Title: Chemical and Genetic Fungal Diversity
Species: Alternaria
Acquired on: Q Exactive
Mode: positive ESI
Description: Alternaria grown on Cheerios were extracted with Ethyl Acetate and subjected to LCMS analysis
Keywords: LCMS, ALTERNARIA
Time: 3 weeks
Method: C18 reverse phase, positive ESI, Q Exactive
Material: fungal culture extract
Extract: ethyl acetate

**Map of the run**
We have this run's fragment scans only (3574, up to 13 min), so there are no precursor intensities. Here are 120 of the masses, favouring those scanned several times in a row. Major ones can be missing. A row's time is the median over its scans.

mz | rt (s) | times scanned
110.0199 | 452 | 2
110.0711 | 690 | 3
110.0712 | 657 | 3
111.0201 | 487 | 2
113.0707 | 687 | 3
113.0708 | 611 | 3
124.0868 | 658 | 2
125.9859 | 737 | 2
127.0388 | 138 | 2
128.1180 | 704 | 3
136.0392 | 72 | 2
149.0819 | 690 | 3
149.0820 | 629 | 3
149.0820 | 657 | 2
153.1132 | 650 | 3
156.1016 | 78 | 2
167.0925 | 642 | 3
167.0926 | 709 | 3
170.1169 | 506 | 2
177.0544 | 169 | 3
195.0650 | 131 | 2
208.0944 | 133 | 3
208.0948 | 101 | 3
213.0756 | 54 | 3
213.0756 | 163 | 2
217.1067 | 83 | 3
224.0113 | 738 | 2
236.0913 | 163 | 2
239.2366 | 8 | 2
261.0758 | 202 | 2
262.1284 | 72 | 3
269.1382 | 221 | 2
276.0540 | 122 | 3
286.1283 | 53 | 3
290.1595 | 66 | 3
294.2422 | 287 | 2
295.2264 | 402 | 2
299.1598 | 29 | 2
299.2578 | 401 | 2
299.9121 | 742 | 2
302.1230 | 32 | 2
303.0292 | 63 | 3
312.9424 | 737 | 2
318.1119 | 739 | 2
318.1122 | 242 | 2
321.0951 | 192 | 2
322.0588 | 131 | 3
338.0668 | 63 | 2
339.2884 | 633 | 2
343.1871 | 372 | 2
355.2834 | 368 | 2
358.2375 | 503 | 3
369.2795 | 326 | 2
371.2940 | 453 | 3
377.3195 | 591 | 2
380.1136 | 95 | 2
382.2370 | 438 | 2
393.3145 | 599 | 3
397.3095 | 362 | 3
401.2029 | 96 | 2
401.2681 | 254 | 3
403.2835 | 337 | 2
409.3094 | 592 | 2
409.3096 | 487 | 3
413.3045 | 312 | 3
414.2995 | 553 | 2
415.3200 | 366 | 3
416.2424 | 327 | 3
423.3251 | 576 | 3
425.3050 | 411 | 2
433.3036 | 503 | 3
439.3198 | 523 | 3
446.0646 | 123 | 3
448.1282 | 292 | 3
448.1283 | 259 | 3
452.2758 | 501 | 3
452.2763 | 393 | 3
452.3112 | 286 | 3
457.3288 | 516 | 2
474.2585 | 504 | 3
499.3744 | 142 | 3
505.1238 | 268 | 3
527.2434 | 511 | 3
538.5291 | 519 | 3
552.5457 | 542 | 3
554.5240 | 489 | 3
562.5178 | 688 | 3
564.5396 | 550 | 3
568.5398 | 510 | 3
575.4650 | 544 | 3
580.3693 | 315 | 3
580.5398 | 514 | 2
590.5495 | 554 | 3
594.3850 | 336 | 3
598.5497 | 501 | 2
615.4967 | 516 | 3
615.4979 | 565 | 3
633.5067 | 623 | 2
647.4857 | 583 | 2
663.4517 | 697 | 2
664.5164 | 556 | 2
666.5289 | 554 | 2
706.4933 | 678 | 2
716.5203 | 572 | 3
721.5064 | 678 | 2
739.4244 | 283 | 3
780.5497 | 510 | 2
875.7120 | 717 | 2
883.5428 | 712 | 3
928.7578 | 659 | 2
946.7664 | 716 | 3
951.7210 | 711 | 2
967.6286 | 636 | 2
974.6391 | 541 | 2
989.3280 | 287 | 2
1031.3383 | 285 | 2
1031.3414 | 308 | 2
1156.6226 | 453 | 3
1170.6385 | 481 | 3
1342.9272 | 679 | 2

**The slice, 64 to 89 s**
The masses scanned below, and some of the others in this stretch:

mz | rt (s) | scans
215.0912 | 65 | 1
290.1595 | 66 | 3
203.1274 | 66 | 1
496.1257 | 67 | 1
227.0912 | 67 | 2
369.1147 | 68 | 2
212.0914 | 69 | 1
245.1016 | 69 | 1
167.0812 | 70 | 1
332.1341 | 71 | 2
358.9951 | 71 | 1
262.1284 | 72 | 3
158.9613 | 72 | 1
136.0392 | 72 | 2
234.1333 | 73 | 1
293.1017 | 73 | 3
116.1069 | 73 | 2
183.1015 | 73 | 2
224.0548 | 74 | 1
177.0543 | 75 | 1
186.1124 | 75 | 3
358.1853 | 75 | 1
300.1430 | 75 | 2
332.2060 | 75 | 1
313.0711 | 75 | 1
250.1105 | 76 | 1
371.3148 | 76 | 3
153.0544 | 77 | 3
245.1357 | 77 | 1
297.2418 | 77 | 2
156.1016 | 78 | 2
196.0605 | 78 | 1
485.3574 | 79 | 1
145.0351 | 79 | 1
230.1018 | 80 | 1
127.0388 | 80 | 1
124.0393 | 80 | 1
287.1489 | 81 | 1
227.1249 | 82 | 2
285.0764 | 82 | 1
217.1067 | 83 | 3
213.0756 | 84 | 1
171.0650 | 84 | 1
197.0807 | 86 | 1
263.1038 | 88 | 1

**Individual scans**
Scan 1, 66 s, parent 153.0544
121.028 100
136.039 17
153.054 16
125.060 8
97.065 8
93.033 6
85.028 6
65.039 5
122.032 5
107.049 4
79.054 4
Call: Composition C8H9O3+; not identified further.
Peaks:
- 153.054: C8H9O3+ precursor
- 125.060: C7H9O2+
- 121.028: C7H5O2+
- 107.049: C7H7O+
- 97.065: C6H9O+
- 93.033: C6H5O+
- 85.028: C4H5O2+
- 79.054: C6H7+
- 65.039: C5H5+

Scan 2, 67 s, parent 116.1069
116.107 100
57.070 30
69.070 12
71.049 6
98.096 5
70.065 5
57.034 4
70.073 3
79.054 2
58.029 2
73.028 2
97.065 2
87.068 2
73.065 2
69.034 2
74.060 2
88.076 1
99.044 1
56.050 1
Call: Composition C6H14NO+; not identified further.
Peaks:
- 116.107: C6H14NO+ precursor
- 98.096: C6H12N+
- 88.076: C4H10NO+
- 74.060: C3H8NO+
- 73.065: C4H9O+
- 71.049: C4H7O+
- 70.065: C4H8N+
- 69.070: C5H9+
- 58.029: C2H4NO+
- 57.070: C4H9+
- 57.034: C3H5O+
- 56.050: C3H6N+

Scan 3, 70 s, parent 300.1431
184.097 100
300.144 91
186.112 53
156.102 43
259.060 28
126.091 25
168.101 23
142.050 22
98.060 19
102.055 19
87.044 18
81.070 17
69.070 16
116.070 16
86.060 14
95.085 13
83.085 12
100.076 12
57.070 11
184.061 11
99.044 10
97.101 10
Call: Ion formula probably C14H22NO6+. This scan alone may not settle the call.
Peaks:
- 300.144: C14H22NO6+ precursor
- 186.112: C9H16NO3+
- 184.097: C9H14NO3+
- 168.101: C9H14NO2+
- 156.102: C8H14NO2+
- 142.050: C6H8NO3+
- 126.091: C7H12NO+
- 116.070: C5H10NO2+
- 102.055: C4H8NO2+
- 100.076: C5H10NO+
- 99.044: C5H7O2+
- 98.060: C5H8NO+
- 97.101: C7H13+
- 95.085: C7H11+
- 87.044: C4H7O2+
- 86.060: C4H8NO+
- 83.085: C6H11+
- 81.070: C6H9+
- 69.070: C5H9+
- 57.070: C4H9+

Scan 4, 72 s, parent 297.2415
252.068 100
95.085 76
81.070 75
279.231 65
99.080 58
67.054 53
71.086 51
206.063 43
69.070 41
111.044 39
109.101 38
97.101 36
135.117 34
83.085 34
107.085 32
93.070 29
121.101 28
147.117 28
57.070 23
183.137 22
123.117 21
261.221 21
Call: Composition C18H33O3+; not identified further.
Peaks:
- 279.231: C18H31O2+
- 261.221: C18H29O+
- 183.137: C11H19O2+
- 147.117: C11H15+
- 135.117: C10H15+
- 123.117: C9H15+
- 111.044: C6H7O2+
- 109.101: C8H13+
- 107.085: C8H11+
- 99.080: C6H11O+
- 97.101: C7H13+
- 95.085: C7H11+
- 93.070: C7H9+
- 83.085: C6H11+
- 81.070: C6H9+
- 71.086: C5H11+
- 69.070: C5H9+
- 67.054: C5H7+
- 57.070: C4H9+

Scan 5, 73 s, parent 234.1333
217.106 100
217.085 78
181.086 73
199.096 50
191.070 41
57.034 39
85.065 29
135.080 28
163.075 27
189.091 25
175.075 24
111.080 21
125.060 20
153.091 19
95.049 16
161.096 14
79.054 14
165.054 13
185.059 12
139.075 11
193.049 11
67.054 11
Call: Composition C10H20NO5+; not identified further.
Peaks:
- 217.106: C10H17O5+
- 199.096: C10H15O4+
- 181.086: C10H13O3+
- 163.075: C10H11O2+
- 153.091: C9H13O2+
- 139.075: C8H11O2+
- 135.080: C9H11O+
- 125.060: C7H9O2+
- 111.080: C7H11O+
- 95.049: C6H7O+
- 85.065: C5H9O+
- 79.054: C6H7+
- 67.054: C5H7+
- 57.034: C3H5O+

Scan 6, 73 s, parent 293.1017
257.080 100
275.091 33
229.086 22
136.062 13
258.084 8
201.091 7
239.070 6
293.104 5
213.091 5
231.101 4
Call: Tentative: Altenuene (C15H16O6, [M+H]+), COc1cc(O)c2c(c1)C1=CC(O)C(O)CC1(C)OC2=O, or a close isomer. (Benzopyrans).
Peaks:
- 293.104: C15H17O6+ precursor
- 275.091: C15H15O5+
- 257.080: C15H13O4+
- 239.070: C15H11O3+
- 231.101: C14H15O3+
- 229.086: C14H13O3+
- 213.091: C14H13O2+
- 201.091: C13H13O2+

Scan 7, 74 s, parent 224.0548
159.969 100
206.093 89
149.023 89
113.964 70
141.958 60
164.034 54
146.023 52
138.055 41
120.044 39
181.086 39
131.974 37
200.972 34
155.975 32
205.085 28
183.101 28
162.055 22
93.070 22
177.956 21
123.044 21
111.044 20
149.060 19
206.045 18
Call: Composition C10H10NO5+; not identified further.

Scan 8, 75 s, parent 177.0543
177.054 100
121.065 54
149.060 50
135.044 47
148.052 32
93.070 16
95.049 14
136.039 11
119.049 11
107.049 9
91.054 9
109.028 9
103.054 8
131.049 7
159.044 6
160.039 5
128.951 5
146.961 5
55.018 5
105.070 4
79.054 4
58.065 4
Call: Composition C10H9O3+; not identified further.
Peaks:
- 177.054: C10H9O3+ precursor
- 159.044: C10H7O2+
- 149.060: C9H9O2+
- 148.052: C9H8O2+•
- 135.044: C8H7O2+
- 131.049: C9H7O+
- 121.065: C8H9O+
- 119.049: C8H7O+
- 109.028: C6H5O2+
- 107.049: C7H7O+
- 105.070: C8H9+
- 103.054: C8H7+
- 95.049: C6H7O+
- 93.070: C7H9+
- 91.054: C7H7+
- 79.054: C6H7+
- 55.018: C3H3O+

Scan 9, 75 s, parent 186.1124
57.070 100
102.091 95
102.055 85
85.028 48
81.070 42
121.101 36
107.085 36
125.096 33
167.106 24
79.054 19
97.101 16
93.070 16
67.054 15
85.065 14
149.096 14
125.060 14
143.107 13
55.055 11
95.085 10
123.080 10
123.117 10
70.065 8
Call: C9H16NO3+; most likely C9H15NO3 as [M+H]+. No structure assigned.
Possible structures for C9H15NO3 [M+H]+ (probability):
- CC(=O)CC(=O)NC(=O)CC(C)C (in silico), p=0.07
- 2-methyl-N-(3-oxobutanoyl)butanamide, CCC(C)C(=O)NC(=O)CC(C)=O, p=0.06
- N-(3-oxobutanoyl)pentanamide, CCCCC(=O)NC(=O)CC(C)=O, p=0.04
- something else, p=0.83
Peaks:
- 143.107: C8H15O2+
- 125.096: C8H13O+
- 125.060: C7H9O2+
- 123.080: C8H11O+
- 107.085: C8H11+
- 102.091: C5H12NO+
- 102.055: C4H8NO2+
- 97.101: C7H13+
- 95.085: C7H11+
- 93.070: C7H9+
- 85.065: C5H9O+
- 85.028: C4H5O2+
- 81.070: C6H9+
- 79.054: C6H7+
- 70.065: C4H8N+
- 67.054: C5H7+
- 57.070: C4H9+
- 55.055: C4H7+

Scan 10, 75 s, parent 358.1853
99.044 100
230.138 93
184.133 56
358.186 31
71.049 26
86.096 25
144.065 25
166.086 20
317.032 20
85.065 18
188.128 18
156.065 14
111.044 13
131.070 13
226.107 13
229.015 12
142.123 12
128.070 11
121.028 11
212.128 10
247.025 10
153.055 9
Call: Composition C17H28NO7+; not identified further.
Peaks:
- 358.186: C17H28NO7+ precursor
- 230.138: C11H20NO4+
- 226.107: C11H16NO4+
- 212.128: C11H18NO3+
- 188.128: C9H18NO3+
- 184.133: C10H18NO2+
- 166.086: C9H12NO2+
- 156.065: C7H10NO3+
- 153.055: C8H9O3+
- 144.065: C6H10NO3+
- 142.123: C8H16NO+
- 131.070: C6H11O3+
- 128.070: C6H10NO2+
- 121.028: C7H5O2+
- 111.044: C6H7O2+
- 99.044: C5H7O2+
- 86.096: C5H12N+
- 85.065: C5H9O+
- 71.049: C4H7O+

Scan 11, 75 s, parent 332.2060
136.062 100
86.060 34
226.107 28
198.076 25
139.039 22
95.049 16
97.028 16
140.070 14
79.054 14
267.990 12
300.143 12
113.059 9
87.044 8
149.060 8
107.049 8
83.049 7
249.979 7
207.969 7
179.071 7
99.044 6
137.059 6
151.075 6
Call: Ion formula probably C16H30NO6+. This scan alone may not settle the call.

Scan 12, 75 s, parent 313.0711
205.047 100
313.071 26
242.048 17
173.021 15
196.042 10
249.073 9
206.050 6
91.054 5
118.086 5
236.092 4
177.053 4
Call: Fragments with one fitting formula: 118.086 C5H12NO2+, 91.054 C7H7+.

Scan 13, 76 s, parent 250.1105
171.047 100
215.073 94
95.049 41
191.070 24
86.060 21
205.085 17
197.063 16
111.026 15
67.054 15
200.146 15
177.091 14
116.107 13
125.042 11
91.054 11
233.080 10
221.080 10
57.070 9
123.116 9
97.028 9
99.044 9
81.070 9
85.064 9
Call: Composition C10H20NO4S+; not identified further.
Peaks:
- 215.073: C10H15O3S+
- 197.063: C10H13O2S+
- 171.047: C8H11O2S+
- 125.042: C7H9S+
- 123.116: C9H15+
- 111.026: C6H7S+
- 99.044: C5H7O2+
- 97.028: C5H5O2+
- 95.049: C6H7O+
- 91.054: C7H7+
- 85.064: C5H9O+
- 81.070: C6H9+
- 67.054: C5H7+
- 57.070: C4H9+

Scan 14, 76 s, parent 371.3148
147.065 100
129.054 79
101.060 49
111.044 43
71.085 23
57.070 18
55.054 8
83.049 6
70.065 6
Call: [M+H]+ of C22H42O4. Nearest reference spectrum Di(2-ethylhexyl) adipate, CCCCC(CC)COC(=O)CCCCC(=O)OCC(CC)CCCC; the fit is partial, so an isomer is as likely. Belongs to Lipids and lipid-like molecules / Fatty Acyls.
Peaks:
- 147.065: C6H11O4+
- 129.054: C6H9O3+
- 111.044: C6H7O2+
- 101.060: C5H9O2+
- 71.085: C5H11+
- 57.070: C4H9+
- 55.054: C4H7+

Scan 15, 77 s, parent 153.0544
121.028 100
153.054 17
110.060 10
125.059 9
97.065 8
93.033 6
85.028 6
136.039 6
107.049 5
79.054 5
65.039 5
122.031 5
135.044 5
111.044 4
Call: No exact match. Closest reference: Vanillylmandelic acid, COc1cc(C(O)C(=O)O)ccc1O ([M+H-H2O]+ 181.0495), shifted by -27.9949 (-CO). Ion formula C8H9O3+. The link is tentative.
Peaks:
- 153.054: C8H9O3+ precursor
- 125.059: C7H9O2+
- 121.028: C7H5O2+
- 111.044: C6H7O2+
- 97.065: C6H9O+
- 93.033: C6H5O+
- 65.039: C5H5+

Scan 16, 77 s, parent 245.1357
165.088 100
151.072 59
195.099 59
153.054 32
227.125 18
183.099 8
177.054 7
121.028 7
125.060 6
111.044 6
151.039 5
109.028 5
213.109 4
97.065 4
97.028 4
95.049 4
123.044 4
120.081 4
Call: Ion formula probably C8H17N6O3+.
Peaks:
- 227.125: C8H15N6O2+
- 213.109: C7H13N6O2+
- 195.099: C7H11N6O+
- 183.099: C6H11N6O+
- 165.088: C6H9N6+

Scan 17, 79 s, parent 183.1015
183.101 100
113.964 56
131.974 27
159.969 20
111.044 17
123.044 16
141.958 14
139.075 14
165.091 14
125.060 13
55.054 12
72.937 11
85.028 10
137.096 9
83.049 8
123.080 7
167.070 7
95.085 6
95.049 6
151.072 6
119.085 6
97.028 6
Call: Ion formula probably C10H15O3+.
Peaks:
- 183.101: C10H15O3+ precursor
- 167.070: C9H11O3+
- 165.091: C10H13O2+
- 139.075: C8H11O2+
- 137.096: C9H13O+
- 125.060: C7H9O2+
- 123.080: C8H11O+
- 123.044: C7H7O2+
- 119.085: C9H11+
- 111.044: C6H7O2+
- 97.028: C5H5O2+
- 95.085: C7H11+
- 95.049: C6H7O+
- 85.028: C4H5O2+
- 83.049: C5H7O+
- 55.054: C4H7+

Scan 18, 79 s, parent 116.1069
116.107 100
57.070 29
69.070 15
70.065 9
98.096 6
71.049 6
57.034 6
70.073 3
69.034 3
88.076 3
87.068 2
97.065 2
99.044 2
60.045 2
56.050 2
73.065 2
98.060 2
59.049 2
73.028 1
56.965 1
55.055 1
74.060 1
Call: Composition C6H14NO+; not identified further.
Peaks:
- 116.107: C6H14NO+ precursor
- 98.096: C6H12N+
- 88.076: C4H10NO+
- 74.060: C3H8NO+
- 73.065: C4H9O+
- 71.049: C4H7O+
- 70.065: C4H8N+
- 69.070: C5H9+
- 60.045: C2H6NO+
- 59.049: C3H7O+
- 57.070: C4H9+
- 57.034: C3H5O+
- 56.050: C3H6N+
- 55.055: C4H7+

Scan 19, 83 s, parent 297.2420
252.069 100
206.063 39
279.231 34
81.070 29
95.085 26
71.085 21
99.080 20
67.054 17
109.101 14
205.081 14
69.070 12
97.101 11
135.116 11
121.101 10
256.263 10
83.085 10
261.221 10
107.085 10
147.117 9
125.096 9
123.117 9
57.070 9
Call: Composition C18H33O3+; not identified further.
Peaks:
- 279.231: C18H31O2+
- 261.221: C18H29O+
- 147.117: C11H15+
- 135.116: C10H15+
- 125.096: C8H13O+
- 123.117: C9H15+
- 109.101: C8H13+
- 107.085: C8H11+
- 99.080: C6H11O+
- 97.101: C7H13+
- 95.085: C7H11+
- 83.085: C6H11+
- 81.070: C6H9+
- 71.085: C5H11+
- 69.070: C5H9+
- 67.054: C5H7+
- 57.070: C4H9+

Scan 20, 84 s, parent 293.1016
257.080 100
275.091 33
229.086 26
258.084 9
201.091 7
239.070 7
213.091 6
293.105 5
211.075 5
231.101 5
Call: C15H16O6, [M+H]+: Altenuene or an isomer (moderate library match). COc1cc(O)c2c(c1)C1=CC(O)C(O)CC1(C)OC2=O. Belongs to Organoheterocyclic compounds > Benzopyrans.
Peaks:
- 293.105: C15H17O6+ precursor
- 275.091: C15H15O5+
- 257.080: C15H13O4+
- 239.070: C15H11O3+
- 231.101: C14H15O3+
- 229.086: C14H13O3+
- 213.091: C14H13O2+
- 211.075: C14H11O2+
- 201.091: C13H13O2+

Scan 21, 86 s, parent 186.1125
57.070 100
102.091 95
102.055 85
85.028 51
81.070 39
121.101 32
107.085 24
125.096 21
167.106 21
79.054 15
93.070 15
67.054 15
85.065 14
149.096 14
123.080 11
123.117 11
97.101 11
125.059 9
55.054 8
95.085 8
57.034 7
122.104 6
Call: C9H16NO3+; most likely C9H15NO3 as [M+H]+. No structure assigned.
Possible structures for C9H15NO3 [M+H]+ (probability):
- CC(=O)CC(=O)NC(=O)CC(C)C (in silico), p=0.07
- 2-methyl-N-(3-oxobutanoyl)butanamide, CCC(C)C(=O)NC(=O)CC(C)=O, p=0.06
- N-(3-oxobutanoyl)pentanamide, CCCCC(=O)NC(=O)CC(C)=O, p=0.04
- something else, p=0.83
Peaks:
- 125.096: C8H13O+
- 125.059: C7H9O2+
- 123.080: C8H11O+
- 107.085: C8H11+
- 102.091: C5H12NO+
- 102.055: C4H8NO2+
- 97.101: C7H13+
- 95.085: C7H11+
- 93.070: C7H9+
- 85.065: C5H9O+
- 85.028: C4H5O2+
- 81.070: C6H9+
- 79.054: C6H7+
- 67.054: C5H7+
- 57.070: C4H9+
- 57.034: C3H5O+
- 55.054: C4H7+

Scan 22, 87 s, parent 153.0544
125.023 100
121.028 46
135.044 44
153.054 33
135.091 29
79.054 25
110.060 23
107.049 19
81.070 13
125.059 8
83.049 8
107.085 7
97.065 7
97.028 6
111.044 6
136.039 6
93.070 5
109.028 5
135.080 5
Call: Composition C8H9O3+; not identified further. May be an in-source fragment.
Peaks:
- 153.054: C8H9O3+ precursor
- 135.044: C8H7O2+
- 125.059: C7H9O2+
- 125.023: C6H5O3+
- 121.028: C7H5O2+
- 111.044: C6H7O2+
- 109.028: C6H5O2+
- 107.049: C7H7O+
- 97.065: C6H9O+
- 97.028: C5H5O2+
- 83.049: C5H7O+
- 81.070: C6H9+
- 79.054: C6H7+

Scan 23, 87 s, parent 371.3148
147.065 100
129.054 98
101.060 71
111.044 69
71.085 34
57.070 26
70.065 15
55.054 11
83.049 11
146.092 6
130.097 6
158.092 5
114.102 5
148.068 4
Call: C22H42O4, seen as [M+H]+. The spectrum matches Di(2-ethylhexyl) adipate, C(=O)(CCCCC(=O)OCC(CC)CCCC)OCC(CC)CCCC (MSI level 2). (Lipids and lipid-like molecules / Fatty Acyls).
Peaks:
- 147.065: C6H11O4+
- 129.054: C6H9O3+
- 111.044: C6H7O2+
- 101.060: C5H9O2+
- 83.049: C5H7O+
- 71.085: C5H11+
- 57.070: C4H9+ from *CCCC
- 55.054: C4H7+

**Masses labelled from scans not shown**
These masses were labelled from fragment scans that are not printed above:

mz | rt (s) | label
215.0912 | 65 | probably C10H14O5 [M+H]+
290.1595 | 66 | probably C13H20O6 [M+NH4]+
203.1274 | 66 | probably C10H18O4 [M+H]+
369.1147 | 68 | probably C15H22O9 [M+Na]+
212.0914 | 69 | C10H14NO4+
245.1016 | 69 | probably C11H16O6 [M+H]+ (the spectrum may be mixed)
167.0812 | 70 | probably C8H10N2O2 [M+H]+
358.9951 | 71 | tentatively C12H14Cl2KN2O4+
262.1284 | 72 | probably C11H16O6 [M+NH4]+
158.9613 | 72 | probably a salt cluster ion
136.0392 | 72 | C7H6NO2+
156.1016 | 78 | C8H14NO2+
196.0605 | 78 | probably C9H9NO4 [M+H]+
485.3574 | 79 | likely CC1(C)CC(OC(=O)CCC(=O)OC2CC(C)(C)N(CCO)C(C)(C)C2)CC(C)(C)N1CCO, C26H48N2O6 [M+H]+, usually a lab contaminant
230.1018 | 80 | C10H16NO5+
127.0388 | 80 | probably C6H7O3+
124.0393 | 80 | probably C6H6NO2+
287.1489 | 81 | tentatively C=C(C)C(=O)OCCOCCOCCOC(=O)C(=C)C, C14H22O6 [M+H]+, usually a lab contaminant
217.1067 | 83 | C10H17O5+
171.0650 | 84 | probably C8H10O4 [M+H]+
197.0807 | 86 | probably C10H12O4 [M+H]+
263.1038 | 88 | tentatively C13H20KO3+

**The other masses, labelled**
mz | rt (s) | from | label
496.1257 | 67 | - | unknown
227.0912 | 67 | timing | probably [M+H-H2O]+ of the molecule that gives 245.1016 (C11H16O6)
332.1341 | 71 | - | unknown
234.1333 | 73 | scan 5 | C10H20NO5+
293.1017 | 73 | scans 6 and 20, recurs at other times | tentatively Altenuene or an isomer, C15H16O6 [M+H]+ (perhaps background, or a peak's tail)
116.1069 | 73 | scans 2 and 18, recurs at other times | C6H14NO+ (perhaps background, or a peak's tail)
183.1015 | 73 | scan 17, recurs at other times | tentatively C10H15O3+ (perhaps background, or a peak's tail)
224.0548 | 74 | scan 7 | probably C10H10NO5+
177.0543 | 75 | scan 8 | C10H9O3+
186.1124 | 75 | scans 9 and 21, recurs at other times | probably C9H15NO3 [M+H]+ (perhaps background, or a peak's tail)
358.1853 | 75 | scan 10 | C17H28NO7+
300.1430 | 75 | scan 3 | tentatively C14H22NO6+
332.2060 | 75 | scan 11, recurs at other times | tentatively C16H30NO6+ (perhaps background, or a peak's tail)
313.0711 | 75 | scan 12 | unknown
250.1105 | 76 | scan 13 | C10H20NO4S+
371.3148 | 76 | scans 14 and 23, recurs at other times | putatively Di(2-ethylhexyl) adipate, C22H42O4 [M+H]+, usually a lab contaminant (perhaps background, or a peak's tail)
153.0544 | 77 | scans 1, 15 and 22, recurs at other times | C8H9O3+ (perhaps background, or a peak's tail)
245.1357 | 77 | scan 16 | tentatively C8H17N6O3+
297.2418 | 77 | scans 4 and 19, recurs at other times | C18H33O3+ (perhaps background, or a peak's tail)
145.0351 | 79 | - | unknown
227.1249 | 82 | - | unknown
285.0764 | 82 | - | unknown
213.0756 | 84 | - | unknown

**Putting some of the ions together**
- At 69 s, 2 masses probably come from one molecule, C11H16O6: 245.1016 [M+H]+ and 227.0912 [M+H-H2O]+.